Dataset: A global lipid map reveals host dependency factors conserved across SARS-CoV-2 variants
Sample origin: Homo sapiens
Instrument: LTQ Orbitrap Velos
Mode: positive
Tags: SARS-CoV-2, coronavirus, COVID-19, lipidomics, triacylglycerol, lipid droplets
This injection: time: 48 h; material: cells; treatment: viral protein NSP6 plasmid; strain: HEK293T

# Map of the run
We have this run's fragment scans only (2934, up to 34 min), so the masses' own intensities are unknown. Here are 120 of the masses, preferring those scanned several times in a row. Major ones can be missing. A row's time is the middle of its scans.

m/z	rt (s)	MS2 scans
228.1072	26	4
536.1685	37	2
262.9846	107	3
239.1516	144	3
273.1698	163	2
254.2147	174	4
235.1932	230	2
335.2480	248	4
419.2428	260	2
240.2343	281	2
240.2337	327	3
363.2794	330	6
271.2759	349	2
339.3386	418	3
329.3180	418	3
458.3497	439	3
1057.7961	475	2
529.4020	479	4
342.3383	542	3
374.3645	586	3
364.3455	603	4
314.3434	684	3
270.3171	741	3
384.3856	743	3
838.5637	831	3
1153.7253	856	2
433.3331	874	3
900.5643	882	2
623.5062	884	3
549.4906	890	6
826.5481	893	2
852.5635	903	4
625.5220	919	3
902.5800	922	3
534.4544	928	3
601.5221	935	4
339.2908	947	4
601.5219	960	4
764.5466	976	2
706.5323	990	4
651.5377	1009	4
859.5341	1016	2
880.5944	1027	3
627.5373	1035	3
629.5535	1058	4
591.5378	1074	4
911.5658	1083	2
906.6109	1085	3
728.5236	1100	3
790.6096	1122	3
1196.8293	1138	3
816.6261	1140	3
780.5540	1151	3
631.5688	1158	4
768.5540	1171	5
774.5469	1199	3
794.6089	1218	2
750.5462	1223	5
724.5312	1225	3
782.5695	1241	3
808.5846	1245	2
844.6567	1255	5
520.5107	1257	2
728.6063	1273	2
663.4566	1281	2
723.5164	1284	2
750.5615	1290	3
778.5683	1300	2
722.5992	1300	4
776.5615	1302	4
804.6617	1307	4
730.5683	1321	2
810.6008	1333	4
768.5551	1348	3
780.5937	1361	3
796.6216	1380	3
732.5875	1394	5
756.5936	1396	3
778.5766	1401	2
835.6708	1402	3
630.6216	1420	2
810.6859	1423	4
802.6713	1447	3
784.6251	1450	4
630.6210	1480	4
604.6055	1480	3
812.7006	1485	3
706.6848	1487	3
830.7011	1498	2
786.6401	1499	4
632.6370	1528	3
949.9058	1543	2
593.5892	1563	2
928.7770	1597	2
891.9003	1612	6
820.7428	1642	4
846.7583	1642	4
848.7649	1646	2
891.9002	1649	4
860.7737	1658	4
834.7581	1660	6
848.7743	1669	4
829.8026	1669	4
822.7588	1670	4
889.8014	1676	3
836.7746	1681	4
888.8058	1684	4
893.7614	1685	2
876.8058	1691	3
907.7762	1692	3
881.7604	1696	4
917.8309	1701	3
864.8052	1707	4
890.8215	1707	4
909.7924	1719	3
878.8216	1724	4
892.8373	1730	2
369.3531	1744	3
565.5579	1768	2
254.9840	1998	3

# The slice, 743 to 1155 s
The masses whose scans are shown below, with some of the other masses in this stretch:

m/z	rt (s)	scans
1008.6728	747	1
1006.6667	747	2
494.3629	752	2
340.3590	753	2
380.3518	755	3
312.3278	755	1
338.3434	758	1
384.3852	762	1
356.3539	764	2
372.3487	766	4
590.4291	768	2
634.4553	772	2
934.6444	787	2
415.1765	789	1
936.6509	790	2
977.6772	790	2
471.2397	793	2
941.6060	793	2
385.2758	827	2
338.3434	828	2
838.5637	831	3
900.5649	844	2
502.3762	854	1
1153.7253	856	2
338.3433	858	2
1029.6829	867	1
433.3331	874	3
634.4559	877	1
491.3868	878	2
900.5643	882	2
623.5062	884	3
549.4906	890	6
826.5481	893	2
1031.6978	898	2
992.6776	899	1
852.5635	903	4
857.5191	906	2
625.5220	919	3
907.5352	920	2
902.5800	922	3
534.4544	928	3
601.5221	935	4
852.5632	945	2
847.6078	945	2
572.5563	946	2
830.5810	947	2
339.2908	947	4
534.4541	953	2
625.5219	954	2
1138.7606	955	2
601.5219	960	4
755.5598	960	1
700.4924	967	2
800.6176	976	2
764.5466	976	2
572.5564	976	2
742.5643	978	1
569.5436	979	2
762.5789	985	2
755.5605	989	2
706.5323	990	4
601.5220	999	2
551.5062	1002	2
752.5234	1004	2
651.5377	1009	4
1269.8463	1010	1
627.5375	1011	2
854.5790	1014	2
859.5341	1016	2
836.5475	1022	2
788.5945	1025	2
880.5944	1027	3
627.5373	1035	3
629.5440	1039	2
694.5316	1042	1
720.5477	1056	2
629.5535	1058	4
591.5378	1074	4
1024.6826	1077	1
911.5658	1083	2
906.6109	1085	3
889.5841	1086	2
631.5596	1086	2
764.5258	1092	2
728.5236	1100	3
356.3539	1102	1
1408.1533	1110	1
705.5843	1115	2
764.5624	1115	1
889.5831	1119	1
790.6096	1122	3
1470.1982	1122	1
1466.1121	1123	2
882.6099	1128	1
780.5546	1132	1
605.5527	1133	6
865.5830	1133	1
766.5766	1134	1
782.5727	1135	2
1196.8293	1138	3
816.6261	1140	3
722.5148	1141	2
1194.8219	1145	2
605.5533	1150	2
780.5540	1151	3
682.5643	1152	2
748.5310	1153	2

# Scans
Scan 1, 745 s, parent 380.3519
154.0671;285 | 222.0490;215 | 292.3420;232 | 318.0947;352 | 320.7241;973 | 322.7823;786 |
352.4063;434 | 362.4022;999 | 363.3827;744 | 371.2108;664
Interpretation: Ion formula probably C22H47NNaO2+. Another ion of the same compound would help confirm this. Some main peaks are unassigned, so the spectrum may be mixed.

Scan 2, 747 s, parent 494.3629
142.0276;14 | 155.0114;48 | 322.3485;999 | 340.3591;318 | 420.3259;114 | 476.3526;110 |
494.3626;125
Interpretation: [M+H]+ of LPE O-20:1, C25H52NO6P.

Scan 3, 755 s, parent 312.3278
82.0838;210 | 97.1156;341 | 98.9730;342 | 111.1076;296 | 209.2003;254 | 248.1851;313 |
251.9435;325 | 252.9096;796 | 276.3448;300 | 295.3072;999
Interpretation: Ion formula probably C20H42NO+. This scan alone may not settle the call. Some main peaks are unassigned, so the spectrum may be mixed.

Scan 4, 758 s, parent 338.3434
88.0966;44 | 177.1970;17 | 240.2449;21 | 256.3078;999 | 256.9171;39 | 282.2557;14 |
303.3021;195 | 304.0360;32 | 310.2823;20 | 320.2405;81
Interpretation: Ion formula probably C22H44NO+. This scan alone may not settle the call. Some main peaks are unassigned, so the spectrum may be mixed.

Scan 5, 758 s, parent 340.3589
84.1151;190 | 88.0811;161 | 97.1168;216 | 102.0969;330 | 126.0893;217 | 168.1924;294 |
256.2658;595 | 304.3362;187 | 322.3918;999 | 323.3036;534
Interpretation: Ion formula probably C22H46NO+. Some main peaks are unassigned, so the spectrum may be mixed.

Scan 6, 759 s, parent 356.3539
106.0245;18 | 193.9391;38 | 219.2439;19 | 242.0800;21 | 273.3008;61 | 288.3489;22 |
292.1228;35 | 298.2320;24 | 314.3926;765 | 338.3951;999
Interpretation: Ion formula C22H46NO2+; adduct and structure open. This scan alone may not settle the call. Some main peaks are unassigned, so the spectrum may be mixed.

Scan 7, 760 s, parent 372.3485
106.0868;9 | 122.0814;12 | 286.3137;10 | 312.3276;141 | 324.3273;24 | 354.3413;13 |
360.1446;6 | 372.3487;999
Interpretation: Ion formula C22H46NO3+; adduct and structure open.
Candidates for C22H45NO3 [M+H]+, with the chance of each:
  N,N-bis(2-hydroxyethyl)octadec-9-en-1-amine oxide, CCCCCCCCC=CCCCCCCCC[N+]([O-])(CCO)CCO: 0.24
  something else: 0.76

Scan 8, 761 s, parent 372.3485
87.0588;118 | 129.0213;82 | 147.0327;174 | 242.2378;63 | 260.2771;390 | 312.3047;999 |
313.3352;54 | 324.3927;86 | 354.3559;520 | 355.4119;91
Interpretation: Ion formula probably C22H46NO3+.

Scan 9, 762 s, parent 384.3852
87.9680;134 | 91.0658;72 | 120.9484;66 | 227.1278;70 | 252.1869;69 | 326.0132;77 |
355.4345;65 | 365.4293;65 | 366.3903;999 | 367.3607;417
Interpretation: Ion formula C24H50NO2+; adduct and structure open. Some main peaks are unassigned, so the spectrum may be mixed.

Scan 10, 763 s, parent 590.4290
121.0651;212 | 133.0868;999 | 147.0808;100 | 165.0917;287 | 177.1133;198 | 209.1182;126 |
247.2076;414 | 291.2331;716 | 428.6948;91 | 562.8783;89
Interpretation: [M+NH4]+ of C31H56O9; a weak lead is CCCCCCCCCc1ccc(OCCOCCOCCOCCOCCOCCOCCOCCO)cc1 or something close to it.
Candidates for C31H56O9 [M+NH4]+, with the chance of each:
  CCCCCCCCCc1ccc(OCCOCCOCCOCCOCCOCCOCCOCCO)cc1: 0.33
  CCC(C)CCC(CC)c1ccc(OCCOCCOCCOCCOCCOCCOCCOCCO)cc1: 0.04
  CCCCCCC(C)(C)c1ccc(OCCOCCOCCOCCOCCOCCOCCOCCO)cc1: 0.04
  CCCCC(CCCC)c1ccc(OCCOCCOCCOCCOCCOCCOCCOCCO)cc1: 0.03
  something else: 0.56

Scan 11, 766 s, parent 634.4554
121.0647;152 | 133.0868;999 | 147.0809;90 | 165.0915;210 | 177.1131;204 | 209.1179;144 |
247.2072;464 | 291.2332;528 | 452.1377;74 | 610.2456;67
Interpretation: Nonoxynol-9, CCCCCCCCCc1ccc(OCCOCCOCCOCCOCCOCCOCCOCCOCCO)cc1 or a close isomer (C33H60O10, [M+NH4]+). Class: Phenol ethers.
Candidates for C33H60O10 [M+NH4]+, with the chance of each:
  Nonoxynol-9, CCCCCCCCCc1ccc(OCCOCCOCCOCCOCCOCCOCCOCCOCCO)cc1: 0.32
  CCC(C)CC(C)(CC)c1ccc(OCCOCCOCCOCCOCCOCCOCCOCCOCCO)cc1: 0.06
  CCC(C)CCC(CC)c1ccc(OCCOCCOCCOCCOCCOCCOCCOCCOCCO)cc1: 0.05
  CCCCCCC(C)(C)c1ccc(OCCOCCOCCOCCOCCOCCOCCOCCOCCO)cc1: 0.04
  something else: 0.53

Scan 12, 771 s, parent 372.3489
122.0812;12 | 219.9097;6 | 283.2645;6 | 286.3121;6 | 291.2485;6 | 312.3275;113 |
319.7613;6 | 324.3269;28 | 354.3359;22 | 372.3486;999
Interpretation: Ion formula C22H46NO3+; adduct and structure open.
Candidates for C22H45NO3 [M+H]+, with the chance of each:
  N,N-bis(2-hydroxyethyl)octadec-9-en-1-amine oxide, CCCCCCCCC=CCCCCCCCC[N+]([O-])(CCO)CCO: 0.24
  something else: 0.76

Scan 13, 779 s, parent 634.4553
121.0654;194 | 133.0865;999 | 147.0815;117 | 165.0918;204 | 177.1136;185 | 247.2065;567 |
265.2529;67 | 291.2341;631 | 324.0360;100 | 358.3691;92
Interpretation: Nonoxynol-9, CCCCCCCCCc1ccc(OCCOCCOCCOCCOCCOCCOCCOCCOCCO)cc1 or a close isomer (C33H60O10, [M+NH4]+).
Candidates for C33H60O10 [M+NH4]+, with the chance of each:
  Nonoxynol-9, CCCCCCCCCc1ccc(OCCOCCOCCOCCOCCOCCOCCOCCOCCO)cc1: 0.32
  CCC(C)CC(C)(CC)c1ccc(OCCOCCOCCOCCOCCOCCOCCOCCOCCO)cc1: 0.06
  CCC(C)CCC(CC)c1ccc(OCCOCCOCCOCCOCCOCCOCCOCCOCCO)cc1: 0.05
  CCCCCCC(C)(C)c1ccc(OCCOCCOCCOCCOCCOCCOCCOCCOCCO)cc1: 0.04
  something else: 0.53

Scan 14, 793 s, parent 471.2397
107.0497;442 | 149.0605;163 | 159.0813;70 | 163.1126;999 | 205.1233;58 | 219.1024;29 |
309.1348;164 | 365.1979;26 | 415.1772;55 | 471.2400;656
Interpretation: Ion formula C27H35O7+; adduct and structure open.

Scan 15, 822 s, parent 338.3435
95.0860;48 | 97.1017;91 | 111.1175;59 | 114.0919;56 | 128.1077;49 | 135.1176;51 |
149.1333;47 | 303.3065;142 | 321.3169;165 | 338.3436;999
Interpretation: Lipid FA 22:1 amide (C22H43NO, [M+H]+), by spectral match.

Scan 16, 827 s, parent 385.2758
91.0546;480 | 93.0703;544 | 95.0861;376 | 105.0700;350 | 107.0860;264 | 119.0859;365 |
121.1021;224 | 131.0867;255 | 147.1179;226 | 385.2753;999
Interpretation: Ion formula C25H37O3+; adduct and structure open.

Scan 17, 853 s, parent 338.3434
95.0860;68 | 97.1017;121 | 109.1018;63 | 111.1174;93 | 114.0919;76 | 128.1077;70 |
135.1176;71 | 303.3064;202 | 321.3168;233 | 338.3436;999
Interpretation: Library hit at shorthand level: FA 22:1 amide | C22H43NO | [M+H]+. Compound class: fatty acid amide.

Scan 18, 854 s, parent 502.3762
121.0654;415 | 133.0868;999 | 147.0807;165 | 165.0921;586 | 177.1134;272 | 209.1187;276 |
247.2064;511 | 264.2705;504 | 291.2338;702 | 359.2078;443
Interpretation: Ion formula C27H52NO7+; adduct and structure open. Class: Benzene and substituted derivatives.

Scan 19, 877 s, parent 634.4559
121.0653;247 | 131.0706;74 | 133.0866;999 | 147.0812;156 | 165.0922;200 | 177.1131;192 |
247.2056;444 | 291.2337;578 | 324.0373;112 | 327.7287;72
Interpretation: Nonoxynol-9, CCCCCCCCCc1ccc(OCCOCCOCCOCCOCCOCCOCCOCCOCCO)cc1 or a close isomer (C33H60O10, [M+NH4]+).
Candidates for C33H60O10 [M+NH4]+, with the chance of each:
  Nonoxynol-9, CCCCCCCCCc1ccc(OCCOCCOCCOCCOCCOCCOCCOCCOCCO)cc1: 0.32
  CCC(C)CC(C)(CC)c1ccc(OCCOCCOCCOCCOCCOCCOCCOCCOCCO)cc1: 0.06
  CCC(C)CCC(CC)c1ccc(OCCOCCOCCOCCOCCOCCOCCOCCOCCO)cc1: 0.05
  CCCCCCC(C)(C)c1ccc(OCCOCCOCCOCCOCCOCCOCCOCCOCCO)cc1: 0.04
  something else: 0.53

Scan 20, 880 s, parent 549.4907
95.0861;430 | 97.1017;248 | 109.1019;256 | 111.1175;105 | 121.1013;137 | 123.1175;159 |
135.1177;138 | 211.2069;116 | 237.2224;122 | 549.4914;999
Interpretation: Ion C35H65O4+, likely [M+H-H2O]+ of C35H66O5; structure open. Class: Glycerolipids.

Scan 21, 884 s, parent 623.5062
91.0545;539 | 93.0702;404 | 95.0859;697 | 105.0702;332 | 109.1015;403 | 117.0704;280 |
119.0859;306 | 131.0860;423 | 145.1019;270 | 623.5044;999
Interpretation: Ion formula C41H67O4+; adduct and structure open. Class: Glycerolipids.

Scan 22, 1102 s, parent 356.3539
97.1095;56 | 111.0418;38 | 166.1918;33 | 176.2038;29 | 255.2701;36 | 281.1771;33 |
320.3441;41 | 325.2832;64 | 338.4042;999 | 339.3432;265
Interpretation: Ion formula C22H46NO2+; adduct and structure open. Some main peaks are unassigned, so the spectrum may be mixed.

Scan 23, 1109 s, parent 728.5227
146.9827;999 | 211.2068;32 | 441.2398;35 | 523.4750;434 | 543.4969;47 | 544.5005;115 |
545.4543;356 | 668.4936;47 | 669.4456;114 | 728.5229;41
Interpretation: Ion C38H76NNaO8P+, likely [M+Na]+ of C38H76NO8P; structure open. Class: Glycerophospholipids.

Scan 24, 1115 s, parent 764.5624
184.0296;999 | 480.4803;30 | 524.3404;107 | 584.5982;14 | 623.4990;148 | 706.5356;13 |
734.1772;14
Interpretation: Ion formula probably C44H79NO7P+. This scan alone may not settle the call.

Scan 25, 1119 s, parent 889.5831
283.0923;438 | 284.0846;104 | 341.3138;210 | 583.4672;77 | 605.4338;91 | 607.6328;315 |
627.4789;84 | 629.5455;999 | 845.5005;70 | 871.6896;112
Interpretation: Ion C47H86O13P+, likely [M+H]+ of C47H85O13P; structure open.

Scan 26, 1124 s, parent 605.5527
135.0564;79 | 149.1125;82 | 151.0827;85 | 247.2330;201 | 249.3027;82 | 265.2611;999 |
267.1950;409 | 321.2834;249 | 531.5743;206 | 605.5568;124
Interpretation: Ion formula probably C39H73O4+. This scan alone may not settle the call. Some main peaks are unassigned, so the spectrum may be mixed.

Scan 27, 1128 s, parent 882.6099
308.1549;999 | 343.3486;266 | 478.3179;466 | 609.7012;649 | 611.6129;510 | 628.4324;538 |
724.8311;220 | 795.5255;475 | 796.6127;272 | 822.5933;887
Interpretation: Ion formula probably C45H89NO13P+. Another ion of the same compound would help confirm this.

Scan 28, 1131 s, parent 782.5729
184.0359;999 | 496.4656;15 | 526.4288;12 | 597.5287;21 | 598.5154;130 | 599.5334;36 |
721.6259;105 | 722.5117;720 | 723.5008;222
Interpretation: Neutral losses: C3H9N to 723.5008. Ion formula probably C44H81NO8P+. This scan alone may not settle the call.

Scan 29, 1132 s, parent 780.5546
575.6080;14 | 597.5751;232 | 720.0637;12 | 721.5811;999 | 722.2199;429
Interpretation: Ion formula probably C42H80NNaO8P+. This scan alone may not settle the call.

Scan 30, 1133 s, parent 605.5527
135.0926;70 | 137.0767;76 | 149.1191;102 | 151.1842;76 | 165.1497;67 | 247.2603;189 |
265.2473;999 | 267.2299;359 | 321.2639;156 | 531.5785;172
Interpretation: Ion formula probably C39H73O4+. This scan alone may not settle the call. Some main peaks are unassigned, so the spectrum may be mixed.

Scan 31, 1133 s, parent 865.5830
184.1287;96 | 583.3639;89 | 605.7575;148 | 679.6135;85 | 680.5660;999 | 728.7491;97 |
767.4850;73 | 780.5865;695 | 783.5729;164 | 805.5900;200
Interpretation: Ion formula probably C45H86O13P+. Another ion of the same compound would help confirm this.

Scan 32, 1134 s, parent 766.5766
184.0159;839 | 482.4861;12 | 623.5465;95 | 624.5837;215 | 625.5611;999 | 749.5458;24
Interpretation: Ion formula probably C44H81NO7P+. This scan alone may not settle the call.

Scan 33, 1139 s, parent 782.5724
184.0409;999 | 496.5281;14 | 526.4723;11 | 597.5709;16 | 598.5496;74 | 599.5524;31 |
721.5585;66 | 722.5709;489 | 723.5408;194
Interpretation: Probably PC 36:4, C44H80NO8P, as [M+H]+.

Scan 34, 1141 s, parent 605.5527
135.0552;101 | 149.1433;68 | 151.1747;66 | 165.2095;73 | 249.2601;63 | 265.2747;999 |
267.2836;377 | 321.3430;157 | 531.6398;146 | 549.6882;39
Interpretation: Ion formula probably C39H73O4+. This scan alone may not settle the call. Some main peaks are unassigned, so the spectrum may be mixed.

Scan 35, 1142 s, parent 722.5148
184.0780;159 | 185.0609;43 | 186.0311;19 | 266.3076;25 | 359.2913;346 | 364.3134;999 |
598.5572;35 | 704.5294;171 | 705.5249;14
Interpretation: Ion formula probably C41H73NO7P+. This scan alone may not settle the call.

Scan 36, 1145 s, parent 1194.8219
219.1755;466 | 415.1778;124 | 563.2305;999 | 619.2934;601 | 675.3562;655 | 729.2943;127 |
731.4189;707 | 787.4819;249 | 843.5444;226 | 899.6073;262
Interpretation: Ion formula probably C73H112NO12+.

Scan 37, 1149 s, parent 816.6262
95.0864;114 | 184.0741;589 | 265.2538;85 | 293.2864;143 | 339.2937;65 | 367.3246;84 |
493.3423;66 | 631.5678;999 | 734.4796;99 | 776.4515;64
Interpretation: Fragments with one fitting formula: 95.0864 C7H11+. No confident formula. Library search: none.

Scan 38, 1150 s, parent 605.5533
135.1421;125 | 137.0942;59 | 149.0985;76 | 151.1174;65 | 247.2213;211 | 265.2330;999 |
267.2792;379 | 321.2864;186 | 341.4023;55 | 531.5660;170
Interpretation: Ion formula probably C39H73O4+. This scan alone may not settle the call. Some main peaks are unassigned, so the spectrum may be mixed.

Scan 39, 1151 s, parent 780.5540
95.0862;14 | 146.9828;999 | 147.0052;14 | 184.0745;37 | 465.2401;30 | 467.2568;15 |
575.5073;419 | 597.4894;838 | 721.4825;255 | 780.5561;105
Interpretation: Neutral losses: C3H9N to 721.4825. Ion C42H80NNaO8P+, likely [M+Na]+ of C42H80NO8P; structure open.

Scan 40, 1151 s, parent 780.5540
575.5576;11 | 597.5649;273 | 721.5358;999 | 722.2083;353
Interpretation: Ion formula probably C42H80NNaO8P+.

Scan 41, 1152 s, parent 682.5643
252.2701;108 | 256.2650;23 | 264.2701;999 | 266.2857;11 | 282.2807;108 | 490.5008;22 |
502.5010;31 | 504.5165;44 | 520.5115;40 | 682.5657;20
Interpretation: Probably HexCer 34:1;O2, C40H77NO8, as [M+H-H2O]+.

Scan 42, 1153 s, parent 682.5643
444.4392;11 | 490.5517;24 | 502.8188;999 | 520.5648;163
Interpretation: Ion formula C40H76NO7+; adduct and structure open. This scan alone may not settle the call. Some main peaks are unassigned, so the spectrum may be mixed.

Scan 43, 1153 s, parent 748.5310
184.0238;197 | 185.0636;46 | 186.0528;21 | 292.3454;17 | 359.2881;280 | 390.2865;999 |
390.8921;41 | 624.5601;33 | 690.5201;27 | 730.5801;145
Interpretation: Ion formula C43H75NO7P+; adduct and structure open. This scan alone may not settle the call.

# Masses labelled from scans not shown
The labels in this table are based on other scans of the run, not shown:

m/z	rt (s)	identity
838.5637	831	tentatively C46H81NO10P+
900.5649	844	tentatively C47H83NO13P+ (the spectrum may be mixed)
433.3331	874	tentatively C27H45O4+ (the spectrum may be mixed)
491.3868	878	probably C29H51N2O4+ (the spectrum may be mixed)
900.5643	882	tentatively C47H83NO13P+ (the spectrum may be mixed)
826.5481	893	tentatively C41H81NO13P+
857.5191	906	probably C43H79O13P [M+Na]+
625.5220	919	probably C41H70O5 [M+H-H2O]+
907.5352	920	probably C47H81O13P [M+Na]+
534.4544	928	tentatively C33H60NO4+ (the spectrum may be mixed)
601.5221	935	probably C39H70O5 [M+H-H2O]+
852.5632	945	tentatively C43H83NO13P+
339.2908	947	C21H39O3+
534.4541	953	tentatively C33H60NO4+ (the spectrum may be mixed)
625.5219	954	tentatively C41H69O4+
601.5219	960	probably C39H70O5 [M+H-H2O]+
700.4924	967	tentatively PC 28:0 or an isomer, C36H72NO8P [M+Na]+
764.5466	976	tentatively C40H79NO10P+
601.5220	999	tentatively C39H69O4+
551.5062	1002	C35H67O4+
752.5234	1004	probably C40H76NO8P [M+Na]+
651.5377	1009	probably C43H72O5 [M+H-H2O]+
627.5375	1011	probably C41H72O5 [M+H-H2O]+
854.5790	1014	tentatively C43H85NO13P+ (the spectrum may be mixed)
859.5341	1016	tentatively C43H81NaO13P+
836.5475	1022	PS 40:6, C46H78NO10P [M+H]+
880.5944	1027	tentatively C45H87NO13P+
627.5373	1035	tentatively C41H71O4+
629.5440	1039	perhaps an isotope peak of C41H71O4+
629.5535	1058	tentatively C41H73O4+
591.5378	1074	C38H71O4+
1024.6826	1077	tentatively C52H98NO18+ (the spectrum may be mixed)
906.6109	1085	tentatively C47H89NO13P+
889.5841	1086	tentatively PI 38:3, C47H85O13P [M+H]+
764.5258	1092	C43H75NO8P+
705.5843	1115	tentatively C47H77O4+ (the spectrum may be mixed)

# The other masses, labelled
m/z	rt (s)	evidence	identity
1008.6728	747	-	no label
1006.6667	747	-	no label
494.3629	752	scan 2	LPE O-20:1, C25H52NO6P [M+H]+
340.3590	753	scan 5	tentatively C22H46NO+ (the spectrum may be mixed)
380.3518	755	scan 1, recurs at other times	tentatively C22H47NNaO2+ (the spectrum may be mixed) (perhaps background, or a peak's tail)
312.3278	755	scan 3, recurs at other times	tentatively C20H42NO+ (the spectrum may be mixed) (perhaps background, or a peak's tail)
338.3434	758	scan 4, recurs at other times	tentatively C22H44NO+ (the spectrum may be mixed) (perhaps background, or a peak's tail)
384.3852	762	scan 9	probably C24H50NO2+ (the spectrum may be mixed)
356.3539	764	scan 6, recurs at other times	probably C22H46NO2+ (the spectrum may be mixed) (perhaps background, or a peak's tail)
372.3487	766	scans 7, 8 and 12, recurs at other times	C22H46NO3+ (perhaps background, or a peak's tail)
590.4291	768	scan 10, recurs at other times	tentatively CCCCCCCCCc1ccc(OCCOCCOCCOCCOCCOCCOCCOCCO)cc1 or an isomer, C31H56O9 [M+NH4]+, usually a lab contaminant (perhaps background, or a peak's tail)
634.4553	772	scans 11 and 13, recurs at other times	Nonoxynol-9 or an isomer, C33H60O10 [M+NH4]+, usually a lab contaminant (perhaps background, or a peak's tail)
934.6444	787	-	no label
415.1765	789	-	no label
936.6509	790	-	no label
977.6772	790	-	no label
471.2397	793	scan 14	C27H35O7+
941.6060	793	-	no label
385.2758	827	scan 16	C25H37O3+
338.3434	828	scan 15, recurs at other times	putatively FA 22:1 amide, C22H43NO [M+H]+, usually a lab contaminant (perhaps background, or a peak's tail)
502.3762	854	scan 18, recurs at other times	C27H52NO7+ (perhaps background, or a peak's tail)
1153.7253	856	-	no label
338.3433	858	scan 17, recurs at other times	putatively FA 22:1 amide, C22H43NO [M+H]+, usually a lab contaminant (perhaps background, or a peak's tail)
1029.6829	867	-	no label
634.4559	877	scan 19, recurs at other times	Nonoxynol-9 or an isomer, C33H60O10 [M+NH4]+, usually a lab contaminant (perhaps background, or a peak's tail)
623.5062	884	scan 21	C41H67O4+
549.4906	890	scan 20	probably C35H66O5 [M+H-H2O]+
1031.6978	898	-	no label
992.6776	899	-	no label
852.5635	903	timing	probably [M+NH4]+ of the molecule that gives 857.5191 (C43H79O13P)
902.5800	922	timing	probably [M+NH4]+ of the molecule that gives 907.5352 (C47H81O13P)
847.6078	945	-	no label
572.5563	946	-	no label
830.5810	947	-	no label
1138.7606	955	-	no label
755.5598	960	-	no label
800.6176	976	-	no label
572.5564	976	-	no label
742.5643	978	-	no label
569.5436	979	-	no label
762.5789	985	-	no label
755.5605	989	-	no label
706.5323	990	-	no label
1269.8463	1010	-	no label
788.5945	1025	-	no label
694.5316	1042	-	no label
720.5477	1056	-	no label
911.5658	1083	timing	probably [M+Na]+ of the molecule that gives 889.5841 (tentatively PI 38:3)
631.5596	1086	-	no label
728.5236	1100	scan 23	probably C38H76NO8P [M+Na]+
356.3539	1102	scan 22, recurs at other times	probably C22H46NO2+ (the spectrum may be mixed) (perhaps background, or a peak's tail)
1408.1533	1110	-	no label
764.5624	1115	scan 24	tentatively C44H79NO7P+
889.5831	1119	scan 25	probably C47H85O13P [M+H]+
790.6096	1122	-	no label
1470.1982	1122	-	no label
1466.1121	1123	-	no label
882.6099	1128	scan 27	tentatively C45H89NO13P+
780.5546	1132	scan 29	tentatively C42H80NNaO8P+
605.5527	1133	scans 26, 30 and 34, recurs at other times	tentatively C39H73O4+ (the spectrum may be mixed) (perhaps background, or a peak's tail)
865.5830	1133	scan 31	tentatively C45H86O13P+
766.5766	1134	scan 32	tentatively C44H81NO7P+
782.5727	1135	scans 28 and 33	likely PC 36:4, C44H80NO8P [M+H]+
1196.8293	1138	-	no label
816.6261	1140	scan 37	no label
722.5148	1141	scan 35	tentatively C41H73NO7P+
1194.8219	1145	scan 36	tentatively C73H112NO12+
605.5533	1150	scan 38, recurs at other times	tentatively C39H73O4+ (the spectrum may be mixed) (perhaps background, or a peak's tail)
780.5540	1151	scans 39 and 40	probably C42H80NO8P [M+Na]+
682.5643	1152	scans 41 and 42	likely HexCer 34:1;O2, C40H77NO8 [M+H-H2O]+
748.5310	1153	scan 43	probably C43H75NO7P+

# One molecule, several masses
- At 906 s, 2 masses probably come from one molecule, C43H79O13P: 857.5191 [M+Na]+ and 852.5635 [M+NH4]+.
- At 920 s, 2 masses probably come from one molecule, C47H81O13P: 907.5352 [M+Na]+ and 902.5800 [M+NH4]+.
- At 1086 s, 2 masses probably come from one molecule, tentatively PI 38:3 (C47H85O13P): 889.5841 [M+H]+ and 911.5658 [M+Na]+.